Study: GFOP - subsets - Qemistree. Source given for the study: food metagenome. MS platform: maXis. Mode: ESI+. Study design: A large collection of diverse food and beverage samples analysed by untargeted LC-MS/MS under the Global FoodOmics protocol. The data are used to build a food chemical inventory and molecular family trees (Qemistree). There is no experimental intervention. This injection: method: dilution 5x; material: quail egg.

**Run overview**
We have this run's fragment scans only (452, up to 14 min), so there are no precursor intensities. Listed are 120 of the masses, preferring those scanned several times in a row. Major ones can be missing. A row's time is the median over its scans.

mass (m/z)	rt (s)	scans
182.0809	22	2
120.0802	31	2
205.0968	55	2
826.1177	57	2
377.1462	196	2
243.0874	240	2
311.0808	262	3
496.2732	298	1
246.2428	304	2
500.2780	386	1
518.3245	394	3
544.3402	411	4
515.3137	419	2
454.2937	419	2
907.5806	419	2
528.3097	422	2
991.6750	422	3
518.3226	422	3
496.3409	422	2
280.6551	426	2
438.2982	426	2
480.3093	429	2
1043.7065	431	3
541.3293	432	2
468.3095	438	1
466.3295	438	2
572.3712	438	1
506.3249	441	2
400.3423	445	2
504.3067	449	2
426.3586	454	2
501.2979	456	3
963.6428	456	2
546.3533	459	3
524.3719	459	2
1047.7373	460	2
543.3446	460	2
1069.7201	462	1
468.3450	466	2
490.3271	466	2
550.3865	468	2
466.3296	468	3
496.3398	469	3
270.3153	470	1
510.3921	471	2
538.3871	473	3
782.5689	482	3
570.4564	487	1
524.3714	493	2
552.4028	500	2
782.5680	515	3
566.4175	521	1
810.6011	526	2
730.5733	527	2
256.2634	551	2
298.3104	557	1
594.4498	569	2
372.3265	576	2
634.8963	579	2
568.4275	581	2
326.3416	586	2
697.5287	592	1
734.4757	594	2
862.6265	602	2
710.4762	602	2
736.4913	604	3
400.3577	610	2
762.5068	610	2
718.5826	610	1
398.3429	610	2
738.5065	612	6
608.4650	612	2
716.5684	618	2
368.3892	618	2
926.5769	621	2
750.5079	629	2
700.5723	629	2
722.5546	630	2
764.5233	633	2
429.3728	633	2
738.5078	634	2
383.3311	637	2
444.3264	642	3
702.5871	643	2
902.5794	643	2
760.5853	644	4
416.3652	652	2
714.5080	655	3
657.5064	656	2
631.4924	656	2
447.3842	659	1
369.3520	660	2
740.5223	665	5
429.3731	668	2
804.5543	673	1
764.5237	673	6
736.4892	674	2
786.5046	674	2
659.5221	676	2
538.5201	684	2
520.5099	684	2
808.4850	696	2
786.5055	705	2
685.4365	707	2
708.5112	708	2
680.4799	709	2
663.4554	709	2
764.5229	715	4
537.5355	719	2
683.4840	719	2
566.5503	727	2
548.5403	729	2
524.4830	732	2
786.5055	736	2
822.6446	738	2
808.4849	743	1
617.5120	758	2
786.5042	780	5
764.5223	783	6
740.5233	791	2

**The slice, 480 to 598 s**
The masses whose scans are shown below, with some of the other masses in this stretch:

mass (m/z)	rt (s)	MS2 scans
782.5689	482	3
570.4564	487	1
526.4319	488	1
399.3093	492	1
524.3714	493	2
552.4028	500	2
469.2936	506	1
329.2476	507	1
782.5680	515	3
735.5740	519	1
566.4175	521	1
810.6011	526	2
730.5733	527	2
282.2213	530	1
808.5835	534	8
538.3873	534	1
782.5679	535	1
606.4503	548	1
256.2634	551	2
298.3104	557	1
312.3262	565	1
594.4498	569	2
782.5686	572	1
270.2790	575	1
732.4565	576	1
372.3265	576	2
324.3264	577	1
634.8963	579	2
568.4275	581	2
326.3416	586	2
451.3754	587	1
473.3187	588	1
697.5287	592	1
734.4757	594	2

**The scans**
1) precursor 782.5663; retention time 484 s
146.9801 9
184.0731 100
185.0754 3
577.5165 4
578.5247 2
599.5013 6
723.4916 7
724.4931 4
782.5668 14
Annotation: Composition C42H82NNaO8P+; not identified further. Estimated probability 0.97. Likely class: Glycerophospholipids.
Peak formulas, by exact mass: 782.5668 = C42H82NNaO8P+ precursor | 723.4916 = C39H73NaO8P+ (loss of C3H9N)

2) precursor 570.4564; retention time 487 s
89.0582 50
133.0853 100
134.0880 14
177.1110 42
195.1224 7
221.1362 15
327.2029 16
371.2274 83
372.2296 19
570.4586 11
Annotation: Likely formula C29H60O9 ([M+NH4]+, ion C29H64NO9+). Estimated probability 0.94. Likely class: Organooxygen compounds.
Structure candidates for C29H60O9 [M+NH4]+, most likely first: 0.26 CCCCCCCCCCCC(C)OCCOCCOCCOCCOCCOCCOCCOCCO | 0.14 CCCCCCCCCCCCCOCCOCCOCCOCCOCCOCCOCCOCCO | 0.04 CCCCCCCCCCC(CC)OCCOCCOCCOCCOCCOCCOCCOCCO (in silico) | 0.03 CCCCCCC(CCCCCC)OCCOCCOCCOCCOCCOCCOCCOCCO (in silico) | 0.53 none of these
Peak formulas, by exact mass: 570.4586 = C29H64NO9+ precursor | 371.2274 = C16H35O9+ | 195.1224 = C8H19O5+ | 177.1110 = C8H17O4+ | 133.0853 = C6H13O3+

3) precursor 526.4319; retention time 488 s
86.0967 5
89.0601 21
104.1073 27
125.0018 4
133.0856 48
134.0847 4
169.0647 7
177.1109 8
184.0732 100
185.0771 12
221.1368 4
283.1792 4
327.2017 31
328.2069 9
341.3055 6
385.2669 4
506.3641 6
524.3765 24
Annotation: Low-mass fragments fit 133.0856 C6H13O3+, 104.1073 C5H14NO+, 89.0601 C4H9O2+.

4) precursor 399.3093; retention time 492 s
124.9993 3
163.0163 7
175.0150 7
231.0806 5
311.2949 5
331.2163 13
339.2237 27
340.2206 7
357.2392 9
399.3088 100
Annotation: Best ion formula, uncertain: C23H43O5+. May be an in-source fragment.

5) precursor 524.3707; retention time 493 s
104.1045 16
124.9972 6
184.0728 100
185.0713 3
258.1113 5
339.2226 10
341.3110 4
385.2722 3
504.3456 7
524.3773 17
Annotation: Composition C26H55NO7P+; not identified further. Estimated probability 1.00. Likely class: Glycerophospholipids.
Peak formulas, by exact mass: 184.0728 = C5H15NO4P+

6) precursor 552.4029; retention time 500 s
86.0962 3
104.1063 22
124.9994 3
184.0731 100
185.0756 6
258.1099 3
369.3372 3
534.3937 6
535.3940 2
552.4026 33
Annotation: LPC 20:0, C28H58NO7P, [M+H]+; lysophosphatidylcholine by its class-specific fragments.
Peak formulas, by exact mass: 552.4026 = C28H59NO7P+ precursor | 184.0731 = C5H15NO4P+ | 104.1063 = C5H14NO+

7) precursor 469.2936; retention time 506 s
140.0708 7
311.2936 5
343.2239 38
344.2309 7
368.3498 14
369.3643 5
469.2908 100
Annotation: Best ion formula, uncertain: C27H42NaO5+. Estimated probability 0.72.
Peak formulas, by exact mass: 469.2908 = C27H42NaO5+ precursor | 344.2309 = C20H33NaO3+• | 343.2239 = C20H32NaO3+ | 311.2936 = C20H39O2+

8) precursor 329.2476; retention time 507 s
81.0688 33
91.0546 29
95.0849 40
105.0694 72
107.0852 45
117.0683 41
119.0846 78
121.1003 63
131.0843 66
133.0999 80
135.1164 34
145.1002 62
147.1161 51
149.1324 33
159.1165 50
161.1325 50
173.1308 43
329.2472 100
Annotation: Composition C22H33O2+; not identified further. Estimated probability 1.00. Likely class: Fatty Acyls.
Peak formulas, by exact mass: 329.2472 = C22H33O2+ precursor | 161.1325 = C12H17+ | 159.1165 = C12H15+ | 149.1324 = C11H17+ | 147.1161 = C11H15+ | 145.1002 = C11H13+ | 135.1164 = C10H15+ | 133.0999 = C10H13+ | 131.0843 = C10H11+ | 121.1003 = C9H13+ | 119.0846 = C9H11+ | 107.0852 = C8H11+ | 105.0694 = C8H9+ | 95.0849 = C7H11+ | 91.0546 = C7H7+ | 81.0688 = C6H9+

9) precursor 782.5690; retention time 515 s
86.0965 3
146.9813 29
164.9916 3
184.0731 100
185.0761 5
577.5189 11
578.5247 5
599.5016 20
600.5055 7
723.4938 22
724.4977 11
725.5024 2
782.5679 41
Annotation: Composition C42H82NNaO8P+; not identified further. Estimated probability 0.97. Likely class: Glycerophospholipids.
Peak formulas, by exact mass: 782.5679 = C42H82NNaO8P+ precursor | 723.4938 = C39H73NaO8P+ (loss of C3H9N) | 577.5189 = C37H69O4+ | 146.9813 = C2H5NaO4P+

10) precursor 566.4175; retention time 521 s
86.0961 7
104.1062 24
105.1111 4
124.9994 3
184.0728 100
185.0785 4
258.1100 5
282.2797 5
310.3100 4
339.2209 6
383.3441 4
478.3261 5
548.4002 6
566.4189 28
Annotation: Level 3: LPC 21:0 | C29H60NO7P | [M+H]+.
Peak formulas, by exact mass: 566.4189 = C29H61NO7P+ precursor | 478.3261 = C24H49NO6P+ (loss of C5H12O) | 310.3100 = C20H40NO+ | 258.1100 = C8H21NO6P+ | 184.0728 = C5H15NO4P+ | 104.1062 = C5H14NO+ | 86.0961 = C5H12N+

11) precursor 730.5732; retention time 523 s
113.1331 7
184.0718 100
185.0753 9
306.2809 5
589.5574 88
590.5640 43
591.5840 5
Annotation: Composition C41H81NO7P+; not identified further. Estimated probability 0.99.
Peak formulas, by exact mass: 590.5640 = C35H77NO3P+ | 184.0718 = C5H15NO4P+ | 113.1331 = C8H17+

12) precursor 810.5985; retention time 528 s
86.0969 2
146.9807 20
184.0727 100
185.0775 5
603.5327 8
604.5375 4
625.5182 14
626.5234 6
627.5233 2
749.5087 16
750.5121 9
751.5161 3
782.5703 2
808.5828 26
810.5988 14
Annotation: Likely formula C46H84NO8P ([M+H]+, ion C46H85NO8P+). Estimated probability 0.85. Likely class: Glycerophospholipids. This scan alone may not settle the call.
Peak formulas, by exact mass: 810.5988 = C46H85NO8P+ precursor | 625.5182 = C41H69O4+ | 603.5327 = C39H71O4+ | 184.0727 = C5H15NO4P+

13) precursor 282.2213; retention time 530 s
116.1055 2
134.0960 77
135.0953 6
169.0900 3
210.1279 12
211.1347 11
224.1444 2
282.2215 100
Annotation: Tentatively N-phenyl-4-(2,4,4-trimethylpentan-2-yl)aniline, CC(C)(C)CC(C)(C)c1ccc(Nc2ccccc2)cc1 (C20H27N, [M+H]+). Estimated probability 0.58. Likely class: Benzene and substituted derivatives.
Structure candidates for C20H27N [M+H]+, most likely first: 0.58 N-phenyl-4-(2,4,4-trimethylpentan-2-yl)aniline, CC(C)(C)CC(C)(C)c1ccc(Nc2ccccc2)cc1 | 0.10 DBDPA, CC(C)(C)c1ccc(Nc2ccc(C(C)(C)C)cc2)cc1 | 0.06 4-(2-methylheptan-2-yl)-N-phenylaniline, CCCCCC(C)(C)c1ccc(Nc2ccccc2)cc1 | 0.26 none of these
Peak formulas, by exact mass: 282.2215 = C20H28N+ precursor | 211.1347 = C15H17N+• | 210.1279 = C15H16N+ (loss of C5H12) | 134.0960 = C9H12N+

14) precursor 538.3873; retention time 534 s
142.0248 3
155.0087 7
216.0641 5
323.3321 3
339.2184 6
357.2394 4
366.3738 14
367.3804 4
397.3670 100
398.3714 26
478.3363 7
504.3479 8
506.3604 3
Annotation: lysophosphatidylethanolamine; LPE 22:0; C27H56NO7P; [M+H]+.
Peak formulas, by exact mass: 397.3670 = C25H49O3+ | 357.2394 = C16H38O6P+

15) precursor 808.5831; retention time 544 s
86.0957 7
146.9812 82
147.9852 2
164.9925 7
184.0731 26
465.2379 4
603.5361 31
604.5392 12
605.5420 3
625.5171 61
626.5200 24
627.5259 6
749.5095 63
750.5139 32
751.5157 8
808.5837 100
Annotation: Likely formula C44H84NO8P ([M+Na]+, ion C44H84NNaO8P+). Estimated probability 0.71.
Peak formulas, by exact mass: 808.5837 = C44H84NNaO8P+ precursor | 750.5139 = C41H76NaO8P+• | 749.5095 = C41H75NaO8P+ (loss of C3H9N) | 603.5361 = C42H69NO+• | 465.2379 = C23H39NaO6P+ | 164.9925 = C2H7NaO5P+ | 146.9812 = C2H5NaO4P+ | 86.0957 = C5H12N+

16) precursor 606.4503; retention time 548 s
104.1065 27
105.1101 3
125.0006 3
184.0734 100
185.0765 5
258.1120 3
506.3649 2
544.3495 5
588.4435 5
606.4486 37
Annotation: Fragments are those of a lysophosphatidylcholine. Mass fits LPC 24:1, C32H64NO7P, as [M+H]+.
Peak formulas, by exact mass: 606.4486 = C32H65NO7P+ precursor | 184.0734 = C5H15NO4P+ | 104.1065 = C5H14NO+

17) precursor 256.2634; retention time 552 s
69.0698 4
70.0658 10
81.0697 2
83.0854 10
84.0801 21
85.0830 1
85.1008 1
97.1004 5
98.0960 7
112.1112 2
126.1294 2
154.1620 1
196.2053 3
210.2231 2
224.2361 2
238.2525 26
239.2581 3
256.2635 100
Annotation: Likely formula C16H33NO ([M+H]+, ion C16H34NO+). Estimated probability 0.98.
Peak formulas, by exact mass: 256.2635 = C16H34NO+ precursor | 238.2525 = C16H32N+ (loss of H2O) | 224.2361 = C15H30N+ (loss of CH4O) | 196.2053 = C13H26N+ (loss of C3H8O) | 112.1112 = C7H14N+ | 98.0960 = C6H12N+ | 97.1004 = C7H13+ | 85.1008 = C6H13+ | 84.0801 = C5H10N+ | 83.0854 = C6H11+ | 81.0697 = C6H9+ | 70.0658 = C4H8N+ | 69.0698 = C5H9+

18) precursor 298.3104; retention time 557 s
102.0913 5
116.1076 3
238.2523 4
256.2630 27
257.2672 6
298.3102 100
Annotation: Likely formula C19H39NO ([M+H]+, ion C19H40NO+). Estimated probability 0.99. Likely class: Fatty Acyls.
Structure candidates for C19H39NO [M+H]+, most likely first: 0.15 Hexadecanoic acid propylamide, CCCCCCCCCCCCCCCC(=O)NCCC | 0.09 Palmitoylisopropylamide, CCCCCCCCCCCCCCCC(=O)NC(C)C | 0.76 none of these
Peak formulas, by exact mass: 298.3102 = C19H40NO+ precursor | 256.2630 = C16H34NO+ (loss of C3H6) | 238.2523 = C16H32N+ (loss of C3H8O) | 116.1076 = C6H14NO+ | 102.0913 = C5H12NO+

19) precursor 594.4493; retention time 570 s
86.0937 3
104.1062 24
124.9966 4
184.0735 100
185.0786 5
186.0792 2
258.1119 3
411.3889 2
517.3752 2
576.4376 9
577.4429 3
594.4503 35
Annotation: Lipid: LPC 23:0 (C31H64NO7P, [M+H]+).
Peak formulas, by exact mass: 594.4503 = C31H65NO7P+ precursor | 576.4376 = C31H63NO6P+ (loss of H2O) | 184.0735 = C5H15NO4P+ | 104.1062 = C5H14NO+

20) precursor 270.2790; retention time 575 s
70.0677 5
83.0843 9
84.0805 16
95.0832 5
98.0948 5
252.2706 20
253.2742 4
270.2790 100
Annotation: Composition C17H36NO+; not identified further. This scan alone may not settle the call.

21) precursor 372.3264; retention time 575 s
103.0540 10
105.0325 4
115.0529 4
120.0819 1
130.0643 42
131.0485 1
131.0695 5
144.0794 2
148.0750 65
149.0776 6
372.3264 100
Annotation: Likely formula C25H41NO ([M+H]+, ion C25H42NO+). Estimated probability 0.82.
Structure candidates for C25H41NO [M+H]+, most likely first: 0.21 N-hexadecyl-3-phenylprop-2-enamide, CCCCCCCCCCCCCCCCNC(=O)C=Cc1ccccc1 | 0.15 CCCCCCCCCCCCCCCC[N+]([O-])=CC=Cc1ccccc1 (in silico) | 0.64 none of these
Peak formulas, by exact mass: 372.3264 = C25H42NO+ precursor | 148.0750 = C9H10NO+ | 130.0643 = C9H8N+ | 115.0529 = C9H7+ | 105.0325 = C7H5O+ | 103.0540 = C8H7+

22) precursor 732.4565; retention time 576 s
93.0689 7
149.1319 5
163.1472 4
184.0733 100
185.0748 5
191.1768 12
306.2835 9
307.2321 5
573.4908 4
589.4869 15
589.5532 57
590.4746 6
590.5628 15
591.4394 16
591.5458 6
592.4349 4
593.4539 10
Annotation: Level 4: C41H67NO8P+.
Peak formulas, by exact mass: 593.4539 = C39H61O4+ | 592.4349 = C38H58NO4+ | 591.4394 = C39H59O4+ | 590.4746 = C36H64NO5+ | 184.0733 = C5H15NO4P+ | 149.1319 = C11H17+ | 93.0689 = C7H9+

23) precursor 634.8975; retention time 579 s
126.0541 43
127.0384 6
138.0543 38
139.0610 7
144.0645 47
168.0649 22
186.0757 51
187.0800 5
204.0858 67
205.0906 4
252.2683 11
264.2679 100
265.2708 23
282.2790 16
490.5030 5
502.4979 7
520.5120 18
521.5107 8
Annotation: Low-mass fragments fit 168.0649 C8H10NO3+, 144.0645 C6H10NO3+, 139.0610 C5H7N4O+.

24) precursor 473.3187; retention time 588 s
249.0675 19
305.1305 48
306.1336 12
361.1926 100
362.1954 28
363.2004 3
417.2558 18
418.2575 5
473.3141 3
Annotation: Likely formula C29H45O3P ([M+H]+, ion C29H46O3P+). Estimated probability 0.94. Likely class: Benzene and substituted derivatives.
Structure candidates for C29H45O3P [M+H]+, most likely first: 0.25 CC(C)(C)c1ccc(OP(C)(=O)Oc2ccc(C(C)(C)C)cc2C(C)(C)C)c(C(C)(C)C)c1 | 0.14 bis(2,4-ditert-butylphenyl) methyl phosphite, COP(Oc1ccc(C(C)(C)C)cc1C(C)(C)C)Oc1ccc(C(C)(C)C)cc1C(C)(C)C | 0.11 Cc1cc(C(C)(C)C)c(OP(O)Oc2ccc(C(C)(C)C)cc2C(C)(C)C)c(C(C)(C)C)c1 | 0.50 none of these
Peak formulas, by exact mass: 473.3141 = C29H46O3P+ precursor | 417.2558 = C25H38O3P+ (loss of C4H8) | 361.1926 = C21H30O3P+ | 305.1305 = C17H22O3P+ | 249.0675 = C13H14O3P+

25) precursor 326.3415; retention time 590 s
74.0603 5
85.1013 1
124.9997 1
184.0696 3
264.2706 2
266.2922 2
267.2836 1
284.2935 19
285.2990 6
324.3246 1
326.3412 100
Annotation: Composition C21H44NO+; not identified further. Estimated probability 0.91.
Structure candidates for C21H43NO [M+H]+, most likely first: 0.16 N-propan-2-yloctadecanamide, CCCCCCCCCCCCCCCCCC(=O)NC(C)C | 0.09 16-methyl-N-propan-2-ylheptadecanamide, CC(C)CCCCCCCCCCCCCCC(=O)NC(C)C | 0.75 none of these
Peak formulas, by exact mass: 326.3412 = C21H44NO+ precursor | 284.2935 = C18H38NO+ (loss of C3H6) | 85.1013 = C6H13+ | 74.0603 = C3H8NO+

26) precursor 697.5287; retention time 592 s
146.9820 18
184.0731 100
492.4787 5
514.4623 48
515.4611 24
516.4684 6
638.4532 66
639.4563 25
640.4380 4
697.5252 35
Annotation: Composition C37H75N2NaO6P+; not identified further. Estimated probability 0.98. Likely class: Sphingolipids.
Peak formulas, by exact mass: 697.5252 = C37H75N2NaO6P+ precursor | 146.9820 = C2H5NaO4P+

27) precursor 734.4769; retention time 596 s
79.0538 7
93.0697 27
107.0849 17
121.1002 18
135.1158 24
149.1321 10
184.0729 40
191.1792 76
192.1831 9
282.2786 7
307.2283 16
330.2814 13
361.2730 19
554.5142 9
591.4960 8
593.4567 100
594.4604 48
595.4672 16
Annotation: Composition C41H69NO8P+; not identified further. Estimated probability 0.96. Likely class: Glycerophospholipids.
Peak formulas, by exact mass: 595.4672 = C39H63O4+ | 593.4567 = C39H61O4+ | 591.4960 = C37H67O5+ | 361.2730 = C23H37O3+ | 307.2283 = C22H29N+• | 282.2786 = C18H36NO+ | 191.1792 = C14H23+ | 184.0729 = C5H15NO4P+ | 149.1321 = C11H17+ | 135.1158 = C10H15+ | 121.1002 = C9H13+ | 107.0849 = C8H11+ | 93.0697 = C7H9+ | 79.0538 = C6H7+

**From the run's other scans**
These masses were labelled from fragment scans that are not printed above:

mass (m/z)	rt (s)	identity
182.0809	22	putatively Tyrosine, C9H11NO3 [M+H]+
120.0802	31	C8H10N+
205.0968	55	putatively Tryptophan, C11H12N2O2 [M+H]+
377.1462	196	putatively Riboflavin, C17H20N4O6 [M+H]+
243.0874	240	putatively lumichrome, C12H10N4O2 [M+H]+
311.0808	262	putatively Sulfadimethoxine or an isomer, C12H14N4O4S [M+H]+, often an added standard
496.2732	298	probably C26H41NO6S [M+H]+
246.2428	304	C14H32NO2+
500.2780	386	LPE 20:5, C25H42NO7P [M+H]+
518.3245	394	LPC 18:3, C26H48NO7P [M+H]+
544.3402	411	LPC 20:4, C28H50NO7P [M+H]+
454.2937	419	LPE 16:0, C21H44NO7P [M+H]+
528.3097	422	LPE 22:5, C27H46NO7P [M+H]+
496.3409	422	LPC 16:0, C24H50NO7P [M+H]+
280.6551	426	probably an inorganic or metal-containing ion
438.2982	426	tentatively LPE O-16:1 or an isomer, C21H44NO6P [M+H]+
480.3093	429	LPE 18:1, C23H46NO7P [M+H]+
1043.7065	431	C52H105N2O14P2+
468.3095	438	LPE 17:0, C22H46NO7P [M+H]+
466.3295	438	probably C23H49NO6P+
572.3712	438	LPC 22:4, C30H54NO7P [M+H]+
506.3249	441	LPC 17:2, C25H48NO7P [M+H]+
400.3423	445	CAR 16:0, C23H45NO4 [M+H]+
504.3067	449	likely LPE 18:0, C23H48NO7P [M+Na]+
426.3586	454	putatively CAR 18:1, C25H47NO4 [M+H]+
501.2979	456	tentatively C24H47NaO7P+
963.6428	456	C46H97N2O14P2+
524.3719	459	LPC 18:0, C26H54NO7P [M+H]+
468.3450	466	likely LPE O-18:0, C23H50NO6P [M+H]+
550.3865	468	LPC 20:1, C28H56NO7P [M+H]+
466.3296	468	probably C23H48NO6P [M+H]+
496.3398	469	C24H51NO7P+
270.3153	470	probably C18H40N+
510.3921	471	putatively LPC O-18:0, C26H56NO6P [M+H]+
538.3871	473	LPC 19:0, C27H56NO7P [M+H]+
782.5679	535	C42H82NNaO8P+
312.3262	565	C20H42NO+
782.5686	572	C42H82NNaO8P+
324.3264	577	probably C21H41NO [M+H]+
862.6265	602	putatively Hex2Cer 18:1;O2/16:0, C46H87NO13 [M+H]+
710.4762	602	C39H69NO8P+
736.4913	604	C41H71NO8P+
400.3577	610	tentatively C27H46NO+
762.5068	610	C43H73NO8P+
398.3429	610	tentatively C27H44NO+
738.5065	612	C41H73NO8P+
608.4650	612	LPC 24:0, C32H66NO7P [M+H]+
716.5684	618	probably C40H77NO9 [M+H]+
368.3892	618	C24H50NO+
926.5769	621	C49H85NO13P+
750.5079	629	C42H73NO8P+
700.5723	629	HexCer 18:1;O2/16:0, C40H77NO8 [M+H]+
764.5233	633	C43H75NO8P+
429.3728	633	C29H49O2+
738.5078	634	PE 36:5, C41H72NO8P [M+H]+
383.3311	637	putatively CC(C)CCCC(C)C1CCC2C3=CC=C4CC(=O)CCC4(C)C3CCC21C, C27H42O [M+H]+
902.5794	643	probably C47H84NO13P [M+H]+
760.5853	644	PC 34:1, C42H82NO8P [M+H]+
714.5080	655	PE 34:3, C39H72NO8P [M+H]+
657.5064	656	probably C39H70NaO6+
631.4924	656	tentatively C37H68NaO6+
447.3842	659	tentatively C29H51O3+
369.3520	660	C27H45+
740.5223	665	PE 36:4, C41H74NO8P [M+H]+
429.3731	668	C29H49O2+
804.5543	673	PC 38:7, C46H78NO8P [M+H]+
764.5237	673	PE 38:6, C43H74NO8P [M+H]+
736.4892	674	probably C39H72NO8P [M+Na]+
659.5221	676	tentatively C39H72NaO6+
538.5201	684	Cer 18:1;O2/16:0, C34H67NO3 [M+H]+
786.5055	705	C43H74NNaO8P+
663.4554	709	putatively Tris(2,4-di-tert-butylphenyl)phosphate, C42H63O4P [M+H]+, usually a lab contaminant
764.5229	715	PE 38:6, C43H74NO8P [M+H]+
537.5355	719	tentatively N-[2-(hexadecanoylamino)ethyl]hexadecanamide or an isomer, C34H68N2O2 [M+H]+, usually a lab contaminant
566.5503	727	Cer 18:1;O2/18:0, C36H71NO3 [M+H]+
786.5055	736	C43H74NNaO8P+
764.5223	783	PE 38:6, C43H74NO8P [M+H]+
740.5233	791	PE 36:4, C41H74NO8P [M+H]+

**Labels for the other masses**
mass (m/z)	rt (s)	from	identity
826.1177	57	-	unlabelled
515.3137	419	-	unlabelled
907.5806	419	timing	probably [2M+H]+ of the molecule that gives 454.2937 (LPE 16:0)
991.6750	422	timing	probably [2M+H]+ of the molecule that gives 496.3409 (LPC 16:0)
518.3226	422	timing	probably [M+Na]+ of the molecule that gives 496.3409 (LPC 16:0)
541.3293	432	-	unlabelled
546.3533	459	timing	probably [M+Na]+ of the molecule that gives 524.3719 (LPC 18:0)
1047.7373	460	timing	probably [2M+H]+ of the molecule that gives 524.3719 (LPC 18:0)
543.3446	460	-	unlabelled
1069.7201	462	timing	probably [2M+Na]+ of the molecule that gives 524.3719 (LPC 18:0)
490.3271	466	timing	probably [M+Na]+ of the molecule that gives 468.3450 (likely LPE O-18:0)
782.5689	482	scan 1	C42H82NNaO8P+
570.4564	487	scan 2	probably C29H60O9 [M+NH4]+
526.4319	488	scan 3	unlabelled
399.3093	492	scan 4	tentatively C23H43O5+
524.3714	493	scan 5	C26H55NO7P+
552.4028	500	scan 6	LPC 20:0, C28H58NO7P [M+H]+
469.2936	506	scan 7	tentatively C27H42NaO5+
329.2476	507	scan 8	C22H33O2+
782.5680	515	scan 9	C42H82NNaO8P+
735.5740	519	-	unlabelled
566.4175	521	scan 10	LPC 21:0, C29H60NO7P [M+H]+
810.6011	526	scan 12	probably C46H84NO8P [M+H]+
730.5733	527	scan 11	C41H81NO7P+
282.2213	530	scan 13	tentatively N-phenyl-4-(2,4,4-trimethylpentan-2-yl)aniline, C20H27N [M+H]+, usually a lab contaminant
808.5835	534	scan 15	probably C44H84NO8P [M+Na]+
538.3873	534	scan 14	LPE 22:0, C27H56NO7P [M+H]+
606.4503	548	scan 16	LPC 24:1, C32H64NO7P [M+H]+
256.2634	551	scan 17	probably C16H33NO [M+H]+
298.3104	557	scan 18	probably C19H39NO [M+H]+
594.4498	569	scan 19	LPC 23:0, C31H64NO7P [M+H]+
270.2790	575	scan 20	probably C17H36NO+
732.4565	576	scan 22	C41H67NO8P+
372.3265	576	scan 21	probably C25H41NO [M+H]+
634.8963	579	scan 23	unlabelled
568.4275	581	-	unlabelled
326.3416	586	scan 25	C21H44NO+
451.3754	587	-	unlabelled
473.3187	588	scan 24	probably C29H45O3P [M+H]+
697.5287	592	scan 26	C37H75N2NaO6P+
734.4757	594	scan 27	C41H69NO8P+
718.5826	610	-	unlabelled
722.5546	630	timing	probably [M+Na]+ of the molecule that gives 700.5723 (HexCer 18:1;O2/16:0)
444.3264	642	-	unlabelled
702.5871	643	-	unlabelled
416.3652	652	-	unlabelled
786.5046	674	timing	probably [M+Na]+ of the molecule that gives 764.5237 (PE 38:6)
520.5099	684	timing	probably [M+H-H2O]+ of the molecule that gives 538.5201 (Cer 18:1;O2/16:0)
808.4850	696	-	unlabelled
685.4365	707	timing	probably [M+Na]+ of the molecule that gives 663.4554 (putatively Tris(2,4-di-tert-butylphenyl)phosphate), usually a lab contaminant
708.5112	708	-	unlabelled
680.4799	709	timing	probably [M+NH4]+ of the molecule that gives 663.4554 (putatively Tris(2,4-di-tert-butylphenyl)phosphate), usually a lab contaminant
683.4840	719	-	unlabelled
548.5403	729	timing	probably [M+H-H2O]+ of the molecule that gives 566.5503 (Cer 18:1;O2/18:0)
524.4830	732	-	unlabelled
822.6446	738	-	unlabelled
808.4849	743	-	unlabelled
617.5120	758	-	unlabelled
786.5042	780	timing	probably [M+Na]+ of the molecule that gives 764.5223 (PE 38:6)

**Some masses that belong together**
- At 419 s, 2 masses probably come from one molecule, LPE 16:0 (C21H44NO7P): 454.2937 [M+H]+ and 907.5806 [2M+H]+.
- At 422 s, 3 masses probably come from one molecule, LPC 16:0 (C24H50NO7P): 496.3409 [M+H]+, 518.3226 [M+Na]+ and 991.6750 [2M+H]+.
- At 459 s, 4 masses probably come from one molecule, LPC 18:0 (C26H54NO7P): 524.3719 [M+H]+, 546.3533 [M+Na]+, 1047.7373 [2M+H]+ and 1069.7201 [2M+Na]+.
- At 466 s, 2 masses probably come from one molecule, likely LPE O-18:0 (C23H50NO6P): 468.3450 [M+H]+ and 490.3271 [M+Na]+.
- At 629 s, 2 masses probably come from one molecule, HexCer 18:1;O2/16:0 (C40H77NO8): 700.5723 [M+H]+ and 722.5546 [M+Na]+.
- At 673 s, 2 masses probably come from one molecule, PE 38:6 (C43H74NO8P): 764.5237 [M+H]+ and 786.5046 [M+Na]+.
- At 684 s, 2 masses probably come from one molecule, Cer 18:1;O2/16:0 (C34H67NO3): 538.5201 [M+H]+ and 520.5099 [M+H-H2O]+.
- At 709 s, 3 masses probably come from one molecule, putatively Tris(2,4-di-tert-butylphenyl)phosphate (C42H63O4P), usually a lab contaminant: 663.4554 [M+H]+, 685.4365 [M+Na]+ and 680.4799 [M+NH4]+.
- At 727 s, 2 masses probably come from one molecule, Cer 18:1;O2/18:0 (C36H71NO3): 566.5503 [M+H]+ and 548.5403 [M+H-H2O]+.
- At 783 s, 2 masses probably come from one molecule, PE 38:6 (C43H74NO8P): 764.5223 [M+H]+ and 786.5042 [M+Na]+.